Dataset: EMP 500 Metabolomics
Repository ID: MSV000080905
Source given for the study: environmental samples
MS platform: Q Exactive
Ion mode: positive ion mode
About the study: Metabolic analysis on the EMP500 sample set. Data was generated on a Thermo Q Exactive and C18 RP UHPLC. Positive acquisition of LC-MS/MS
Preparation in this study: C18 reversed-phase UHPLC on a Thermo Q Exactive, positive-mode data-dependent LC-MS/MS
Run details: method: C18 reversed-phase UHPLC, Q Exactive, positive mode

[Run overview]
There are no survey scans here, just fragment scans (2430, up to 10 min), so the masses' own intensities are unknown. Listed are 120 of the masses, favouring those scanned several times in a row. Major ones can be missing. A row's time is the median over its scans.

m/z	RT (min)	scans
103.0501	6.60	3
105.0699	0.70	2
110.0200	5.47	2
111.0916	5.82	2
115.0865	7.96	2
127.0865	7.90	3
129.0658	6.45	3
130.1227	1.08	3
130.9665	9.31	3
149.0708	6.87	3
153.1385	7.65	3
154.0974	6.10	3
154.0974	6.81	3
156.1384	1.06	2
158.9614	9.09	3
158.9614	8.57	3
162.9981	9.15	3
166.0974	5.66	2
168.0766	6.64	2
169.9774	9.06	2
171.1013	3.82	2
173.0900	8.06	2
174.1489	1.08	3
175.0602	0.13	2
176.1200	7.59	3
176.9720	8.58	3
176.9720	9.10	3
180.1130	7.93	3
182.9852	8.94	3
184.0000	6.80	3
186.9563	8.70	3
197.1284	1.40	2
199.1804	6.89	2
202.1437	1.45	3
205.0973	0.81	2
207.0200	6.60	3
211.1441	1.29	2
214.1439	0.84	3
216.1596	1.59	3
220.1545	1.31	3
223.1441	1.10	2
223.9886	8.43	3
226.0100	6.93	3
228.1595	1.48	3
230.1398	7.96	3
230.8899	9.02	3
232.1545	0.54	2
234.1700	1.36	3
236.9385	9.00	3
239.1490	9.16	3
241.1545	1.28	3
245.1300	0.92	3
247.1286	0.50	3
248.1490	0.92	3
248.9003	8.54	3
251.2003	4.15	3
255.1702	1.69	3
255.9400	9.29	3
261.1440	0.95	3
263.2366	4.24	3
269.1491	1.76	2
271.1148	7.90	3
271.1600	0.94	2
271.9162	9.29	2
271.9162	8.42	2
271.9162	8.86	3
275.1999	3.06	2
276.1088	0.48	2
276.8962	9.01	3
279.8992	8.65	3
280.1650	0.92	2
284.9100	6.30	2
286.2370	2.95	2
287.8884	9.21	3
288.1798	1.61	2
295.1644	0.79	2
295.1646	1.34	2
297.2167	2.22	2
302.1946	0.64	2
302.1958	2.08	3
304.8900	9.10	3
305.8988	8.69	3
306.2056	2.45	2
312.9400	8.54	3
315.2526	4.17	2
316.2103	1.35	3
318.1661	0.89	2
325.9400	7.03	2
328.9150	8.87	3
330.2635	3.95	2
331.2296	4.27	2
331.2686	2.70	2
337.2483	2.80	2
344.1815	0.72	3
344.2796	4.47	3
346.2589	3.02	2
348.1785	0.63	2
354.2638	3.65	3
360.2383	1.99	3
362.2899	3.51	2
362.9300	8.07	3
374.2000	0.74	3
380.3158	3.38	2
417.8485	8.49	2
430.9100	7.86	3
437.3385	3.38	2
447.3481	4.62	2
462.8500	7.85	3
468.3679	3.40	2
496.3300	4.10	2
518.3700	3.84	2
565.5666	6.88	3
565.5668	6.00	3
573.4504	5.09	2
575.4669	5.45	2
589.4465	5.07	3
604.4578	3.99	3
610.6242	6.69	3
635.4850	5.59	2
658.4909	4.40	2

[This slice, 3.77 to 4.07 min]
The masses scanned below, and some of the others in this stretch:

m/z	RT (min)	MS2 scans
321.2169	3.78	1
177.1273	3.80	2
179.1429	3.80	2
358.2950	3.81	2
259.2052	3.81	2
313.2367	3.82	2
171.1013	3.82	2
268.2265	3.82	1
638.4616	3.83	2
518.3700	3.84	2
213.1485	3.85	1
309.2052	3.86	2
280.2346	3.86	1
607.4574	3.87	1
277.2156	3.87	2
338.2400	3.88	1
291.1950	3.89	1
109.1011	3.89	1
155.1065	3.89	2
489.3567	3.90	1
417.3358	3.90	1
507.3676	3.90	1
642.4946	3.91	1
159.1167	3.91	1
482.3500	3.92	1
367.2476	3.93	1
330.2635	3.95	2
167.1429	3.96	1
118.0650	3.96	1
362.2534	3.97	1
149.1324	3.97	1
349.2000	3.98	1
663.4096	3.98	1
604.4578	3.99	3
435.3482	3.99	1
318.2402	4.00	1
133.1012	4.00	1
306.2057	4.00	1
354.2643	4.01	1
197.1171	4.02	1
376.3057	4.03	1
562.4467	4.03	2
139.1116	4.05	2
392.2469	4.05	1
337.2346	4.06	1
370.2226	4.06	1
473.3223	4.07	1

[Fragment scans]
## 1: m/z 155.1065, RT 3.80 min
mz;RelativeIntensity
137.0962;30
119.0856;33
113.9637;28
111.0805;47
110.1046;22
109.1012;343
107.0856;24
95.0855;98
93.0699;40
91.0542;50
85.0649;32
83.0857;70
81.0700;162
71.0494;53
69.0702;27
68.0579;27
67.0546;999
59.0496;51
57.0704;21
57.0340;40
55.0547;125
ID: The ion is C9H15O2+. Estimated probability 1.00.

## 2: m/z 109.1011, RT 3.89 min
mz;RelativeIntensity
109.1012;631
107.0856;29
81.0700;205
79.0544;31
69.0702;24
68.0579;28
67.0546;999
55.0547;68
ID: Assigned ions: 81.0700 C6H9+, 67.0546 C5H7+, 55.0547 C4H7+. The ion is C8H13+. Estimated probability 1.00.

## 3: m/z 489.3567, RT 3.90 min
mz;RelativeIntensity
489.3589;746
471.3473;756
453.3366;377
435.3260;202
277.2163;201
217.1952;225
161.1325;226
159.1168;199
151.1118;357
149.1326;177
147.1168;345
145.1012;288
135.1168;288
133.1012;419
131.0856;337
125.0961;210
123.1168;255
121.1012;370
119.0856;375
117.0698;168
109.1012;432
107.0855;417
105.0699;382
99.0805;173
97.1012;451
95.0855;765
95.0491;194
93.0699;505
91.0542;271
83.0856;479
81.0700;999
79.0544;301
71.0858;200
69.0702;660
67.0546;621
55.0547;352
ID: Assigned product ions: 471.3473 C30H47O4+, 95.0855 C7H11+, 81.0700 C6H9+. The ion is C30H49O5+. Estimated probability 0.99.

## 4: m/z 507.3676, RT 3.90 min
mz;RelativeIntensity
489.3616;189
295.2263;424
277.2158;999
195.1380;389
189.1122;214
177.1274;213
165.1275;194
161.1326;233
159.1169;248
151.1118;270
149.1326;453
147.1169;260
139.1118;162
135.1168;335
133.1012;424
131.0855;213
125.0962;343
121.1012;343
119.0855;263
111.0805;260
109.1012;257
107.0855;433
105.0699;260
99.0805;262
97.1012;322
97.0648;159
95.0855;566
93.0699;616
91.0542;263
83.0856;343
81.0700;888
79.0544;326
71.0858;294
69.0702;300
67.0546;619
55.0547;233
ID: Fragments: 277.2158 C18H29O2+, 81.0700 C6H9+. Ion C30H51O6+, likely [M+H]+ of C30H50O6; structure open. Estimated probability 0.72.

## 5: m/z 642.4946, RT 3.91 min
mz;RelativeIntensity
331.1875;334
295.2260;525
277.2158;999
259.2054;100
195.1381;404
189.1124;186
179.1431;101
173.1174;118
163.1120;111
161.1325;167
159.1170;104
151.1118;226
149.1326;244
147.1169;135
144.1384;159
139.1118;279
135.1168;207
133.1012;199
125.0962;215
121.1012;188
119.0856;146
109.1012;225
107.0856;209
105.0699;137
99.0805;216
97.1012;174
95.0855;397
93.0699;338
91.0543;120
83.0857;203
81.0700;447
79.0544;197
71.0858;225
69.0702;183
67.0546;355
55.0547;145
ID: Tentative composition C36H68NO8+. Another ion of the same compound would help confirm this. Estimated probability 0.87.

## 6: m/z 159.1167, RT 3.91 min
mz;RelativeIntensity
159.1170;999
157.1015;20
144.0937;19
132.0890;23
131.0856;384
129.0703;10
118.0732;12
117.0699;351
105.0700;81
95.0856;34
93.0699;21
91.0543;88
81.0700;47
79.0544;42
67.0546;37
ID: Assigned ions: 131.0856 C10H11+, 117.0699 C9H9+. The ion is C12H15+. Estimated probability 1.00.

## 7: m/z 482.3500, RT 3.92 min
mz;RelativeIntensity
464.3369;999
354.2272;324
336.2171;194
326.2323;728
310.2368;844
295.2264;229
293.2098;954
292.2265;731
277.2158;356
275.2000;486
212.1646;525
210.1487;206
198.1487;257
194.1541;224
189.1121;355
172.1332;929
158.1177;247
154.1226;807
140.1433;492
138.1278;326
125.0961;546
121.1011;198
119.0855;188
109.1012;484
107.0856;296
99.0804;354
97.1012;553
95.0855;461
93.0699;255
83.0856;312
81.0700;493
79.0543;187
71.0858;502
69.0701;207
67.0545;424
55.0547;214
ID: Fragments with one fitting formula: 140.1433 C9H18N+, 109.1012 C8H13+, 97.1012 C7H13+, 81.0700 C6H9+, 71.0858 C5H11+.

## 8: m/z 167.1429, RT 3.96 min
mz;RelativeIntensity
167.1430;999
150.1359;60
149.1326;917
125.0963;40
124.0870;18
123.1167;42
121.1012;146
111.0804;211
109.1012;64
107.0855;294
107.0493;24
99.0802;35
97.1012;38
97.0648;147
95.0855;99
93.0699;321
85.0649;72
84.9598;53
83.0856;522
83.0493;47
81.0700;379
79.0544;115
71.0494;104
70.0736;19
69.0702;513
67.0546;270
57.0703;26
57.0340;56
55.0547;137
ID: Peaks explained: 149.1326 C11H17+, 83.0856 C6H11+, 69.0702 C5H9+. The ion is C11H19O+. Estimated probability 1.00.

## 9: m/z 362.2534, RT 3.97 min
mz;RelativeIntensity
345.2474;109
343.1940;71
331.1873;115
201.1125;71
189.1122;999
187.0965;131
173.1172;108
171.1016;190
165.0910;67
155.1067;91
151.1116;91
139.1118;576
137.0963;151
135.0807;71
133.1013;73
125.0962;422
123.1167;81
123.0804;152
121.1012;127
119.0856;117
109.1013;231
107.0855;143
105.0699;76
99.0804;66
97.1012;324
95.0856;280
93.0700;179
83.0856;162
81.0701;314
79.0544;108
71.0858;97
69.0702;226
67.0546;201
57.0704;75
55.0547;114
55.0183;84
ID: Assigned ions: 189.1122 C9H17O4+, 139.1118 C9H15O+, 125.0962 C8H13O+, 97.1012 C7H13+. Ion C18H36NO6+, likely [M+NH4]+ of C18H32O6; structure open. Estimated probability 0.98.

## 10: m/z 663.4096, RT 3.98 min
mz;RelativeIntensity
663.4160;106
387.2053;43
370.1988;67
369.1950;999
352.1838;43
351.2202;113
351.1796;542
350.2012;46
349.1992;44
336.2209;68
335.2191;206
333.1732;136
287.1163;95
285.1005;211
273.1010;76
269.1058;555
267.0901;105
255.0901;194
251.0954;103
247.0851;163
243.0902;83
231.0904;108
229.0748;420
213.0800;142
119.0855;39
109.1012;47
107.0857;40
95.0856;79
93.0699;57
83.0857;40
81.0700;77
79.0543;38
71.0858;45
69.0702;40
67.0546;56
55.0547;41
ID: Fragments with one fitting formula: 95.0856 C7H11+, 93.0699 C7H9+, 81.0700 C6H9+, 67.0546 C5H7+.

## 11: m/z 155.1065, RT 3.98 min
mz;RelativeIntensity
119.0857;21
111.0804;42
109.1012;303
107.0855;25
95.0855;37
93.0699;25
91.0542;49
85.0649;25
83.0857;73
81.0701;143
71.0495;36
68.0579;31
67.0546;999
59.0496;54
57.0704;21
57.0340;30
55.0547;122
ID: Fragments: 109.1012 C8H13+, 81.0701 C6H9+, 67.0546 C5H7+. The ion is C9H15O2+. Estimated probability 1.00.

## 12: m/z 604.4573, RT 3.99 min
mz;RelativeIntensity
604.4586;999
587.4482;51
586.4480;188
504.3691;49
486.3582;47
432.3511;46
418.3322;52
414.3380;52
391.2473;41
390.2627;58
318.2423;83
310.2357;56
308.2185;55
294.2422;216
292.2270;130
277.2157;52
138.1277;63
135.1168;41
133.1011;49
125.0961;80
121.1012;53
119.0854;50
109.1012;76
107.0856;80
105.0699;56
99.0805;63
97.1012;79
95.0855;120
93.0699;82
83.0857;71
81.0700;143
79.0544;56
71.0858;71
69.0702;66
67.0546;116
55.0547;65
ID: Fragment formulas: 586.4480 C36H60NO5+, 294.2422 C18H32NO2+, 81.0700 C6H9+. Tentative composition C36H62NO6+. Estimated probability 0.78.

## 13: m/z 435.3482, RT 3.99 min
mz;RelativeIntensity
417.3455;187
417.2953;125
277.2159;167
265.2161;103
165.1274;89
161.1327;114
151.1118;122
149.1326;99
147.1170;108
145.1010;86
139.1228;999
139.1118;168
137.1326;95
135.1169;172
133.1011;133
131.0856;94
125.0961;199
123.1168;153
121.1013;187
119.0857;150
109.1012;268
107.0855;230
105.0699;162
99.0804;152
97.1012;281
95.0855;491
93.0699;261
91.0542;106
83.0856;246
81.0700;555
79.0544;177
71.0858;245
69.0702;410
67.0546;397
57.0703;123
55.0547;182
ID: Assigned ions: 95.0855 C7H11+, 81.0700 C6H9+, 69.0702 C5H9+, 67.0546 C5H7+. The ion is C27H47O4+. Estimated probability 0.97.

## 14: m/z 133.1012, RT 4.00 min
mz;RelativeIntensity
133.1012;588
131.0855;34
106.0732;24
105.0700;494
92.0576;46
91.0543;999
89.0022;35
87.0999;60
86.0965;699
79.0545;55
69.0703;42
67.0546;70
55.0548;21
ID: Neutral losses: C2H4 to 105.0700, C3H6 to 91.0543. Fragments with one fitting formula: 105.0700 C8H9+, 91.0543 C7H7+, 79.0545 C6H7+, 67.0546 C5H7+. Possible markers: 91.0543 (benzyl or tropylium).

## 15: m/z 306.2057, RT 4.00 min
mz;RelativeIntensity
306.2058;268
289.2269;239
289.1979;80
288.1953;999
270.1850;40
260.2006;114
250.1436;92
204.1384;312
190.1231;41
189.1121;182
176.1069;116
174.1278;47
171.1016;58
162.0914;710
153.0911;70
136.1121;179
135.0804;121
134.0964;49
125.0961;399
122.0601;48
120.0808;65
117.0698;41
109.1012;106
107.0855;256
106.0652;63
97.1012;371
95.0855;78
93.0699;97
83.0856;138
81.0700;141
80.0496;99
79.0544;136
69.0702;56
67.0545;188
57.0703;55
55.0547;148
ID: Peaks explained: 288.1953 C18H26NO2+, 162.0914 C10H12NO+, 125.0961 C8H13O+, 97.1012 C7H13+. The ion is C18H28NO3+. Estimated probability 1.00.

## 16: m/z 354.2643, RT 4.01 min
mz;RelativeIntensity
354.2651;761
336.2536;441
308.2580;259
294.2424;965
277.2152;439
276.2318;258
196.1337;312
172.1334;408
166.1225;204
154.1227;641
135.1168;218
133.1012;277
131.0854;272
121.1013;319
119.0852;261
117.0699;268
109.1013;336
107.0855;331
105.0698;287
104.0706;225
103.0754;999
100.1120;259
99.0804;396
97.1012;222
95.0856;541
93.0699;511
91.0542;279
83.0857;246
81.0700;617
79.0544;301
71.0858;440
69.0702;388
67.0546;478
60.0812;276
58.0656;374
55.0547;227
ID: Fragment formulas: 294.2424 C18H32NO2+, 154.1227 C9H16NO+, 103.0754 C5H11O2+, 95.0856 C7H11+, 93.0699 C7H9+, 81.0700 C6H9+. The ion is C20H36NO4+. Estimated probability 0.99.

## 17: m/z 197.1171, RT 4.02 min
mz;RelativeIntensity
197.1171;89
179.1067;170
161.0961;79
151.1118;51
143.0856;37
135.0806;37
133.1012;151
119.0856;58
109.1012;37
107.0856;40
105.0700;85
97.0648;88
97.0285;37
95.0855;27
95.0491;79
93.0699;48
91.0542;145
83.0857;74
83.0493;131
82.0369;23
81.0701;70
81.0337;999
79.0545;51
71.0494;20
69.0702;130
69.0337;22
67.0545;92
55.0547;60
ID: Assigned ions: 179.1067 C11H15O2+, 133.1012 C10H13+, 81.0337 C5H5O+. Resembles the [M+H-H2O]+ spectrum of Dihydrojasmonic Acid (CCCCCC1C(=O)CCC1CC(=O)O, m/z 195.1380); the precursor differs by +O -CH2. Ion formula C11H17O3+. Treat the relationship as a lead only.

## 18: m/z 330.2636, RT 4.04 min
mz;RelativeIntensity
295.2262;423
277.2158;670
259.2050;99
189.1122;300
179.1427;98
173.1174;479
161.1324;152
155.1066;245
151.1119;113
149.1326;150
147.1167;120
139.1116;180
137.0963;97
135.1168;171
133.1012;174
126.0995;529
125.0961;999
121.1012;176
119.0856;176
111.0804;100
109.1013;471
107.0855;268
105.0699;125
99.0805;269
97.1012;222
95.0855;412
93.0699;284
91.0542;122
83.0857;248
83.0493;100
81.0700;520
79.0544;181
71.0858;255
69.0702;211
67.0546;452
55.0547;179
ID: Ion C18H36NO4+, likely [M+NH4]+ of C18H32O4; structure open. Estimated probability 0.97.

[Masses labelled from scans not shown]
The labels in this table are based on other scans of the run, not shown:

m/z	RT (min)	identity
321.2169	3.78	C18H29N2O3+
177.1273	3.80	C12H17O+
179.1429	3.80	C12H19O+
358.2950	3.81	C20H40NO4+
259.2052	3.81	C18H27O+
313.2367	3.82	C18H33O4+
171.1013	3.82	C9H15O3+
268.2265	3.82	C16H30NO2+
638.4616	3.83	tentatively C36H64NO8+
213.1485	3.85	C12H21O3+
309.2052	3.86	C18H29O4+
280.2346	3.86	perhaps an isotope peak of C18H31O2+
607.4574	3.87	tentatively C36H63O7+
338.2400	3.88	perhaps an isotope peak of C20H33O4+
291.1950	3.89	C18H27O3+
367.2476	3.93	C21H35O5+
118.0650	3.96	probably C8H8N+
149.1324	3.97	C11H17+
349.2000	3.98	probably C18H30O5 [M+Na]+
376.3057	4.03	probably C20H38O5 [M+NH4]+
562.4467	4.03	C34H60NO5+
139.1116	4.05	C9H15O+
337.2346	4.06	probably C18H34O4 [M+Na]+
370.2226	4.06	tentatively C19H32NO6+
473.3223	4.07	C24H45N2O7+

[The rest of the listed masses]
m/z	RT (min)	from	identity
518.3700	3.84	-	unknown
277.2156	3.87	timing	probably [M+H-2H2O]+ of the molecule that gives 330.2635 (C18H32O4)
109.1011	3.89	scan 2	C8H13+
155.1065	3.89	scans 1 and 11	C9H15O2+
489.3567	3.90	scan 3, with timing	probably [M+H-H2O]+ of the molecule that gives 507.3676 (C30H50O6)
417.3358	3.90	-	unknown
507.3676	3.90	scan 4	probably C30H50O6 [M+H]+
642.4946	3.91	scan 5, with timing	probably [2M+NH4]+ of the molecule that gives 330.2635 (C18H32O4)
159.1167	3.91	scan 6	C12H15+
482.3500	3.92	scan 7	unknown
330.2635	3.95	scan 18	probably C18H32O4 [M+NH4]+
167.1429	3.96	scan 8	C11H19O+
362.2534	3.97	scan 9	probably C18H32O6 [M+NH4]+
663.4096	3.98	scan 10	unknown
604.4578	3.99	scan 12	tentatively C36H62NO6+
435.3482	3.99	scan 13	C27H47O4+
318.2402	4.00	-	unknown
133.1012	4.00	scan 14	unknown
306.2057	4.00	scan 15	C18H28NO3+
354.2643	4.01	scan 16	C20H36NO4+
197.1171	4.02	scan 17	C11H17O3+
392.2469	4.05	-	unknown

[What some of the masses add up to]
- At 3.90 min, 2 masses probably come from one molecule, C30H50O6: 507.3676 [M+H]+ and 489.3567 [M+H-H2O]+.
- At 3.95 min, 3 masses probably come from one molecule, C18H32O4: 330.2635 [M+NH4]+, 277.2156 [M+H-2H2O]+ and 642.4946 [2M+NH4]+.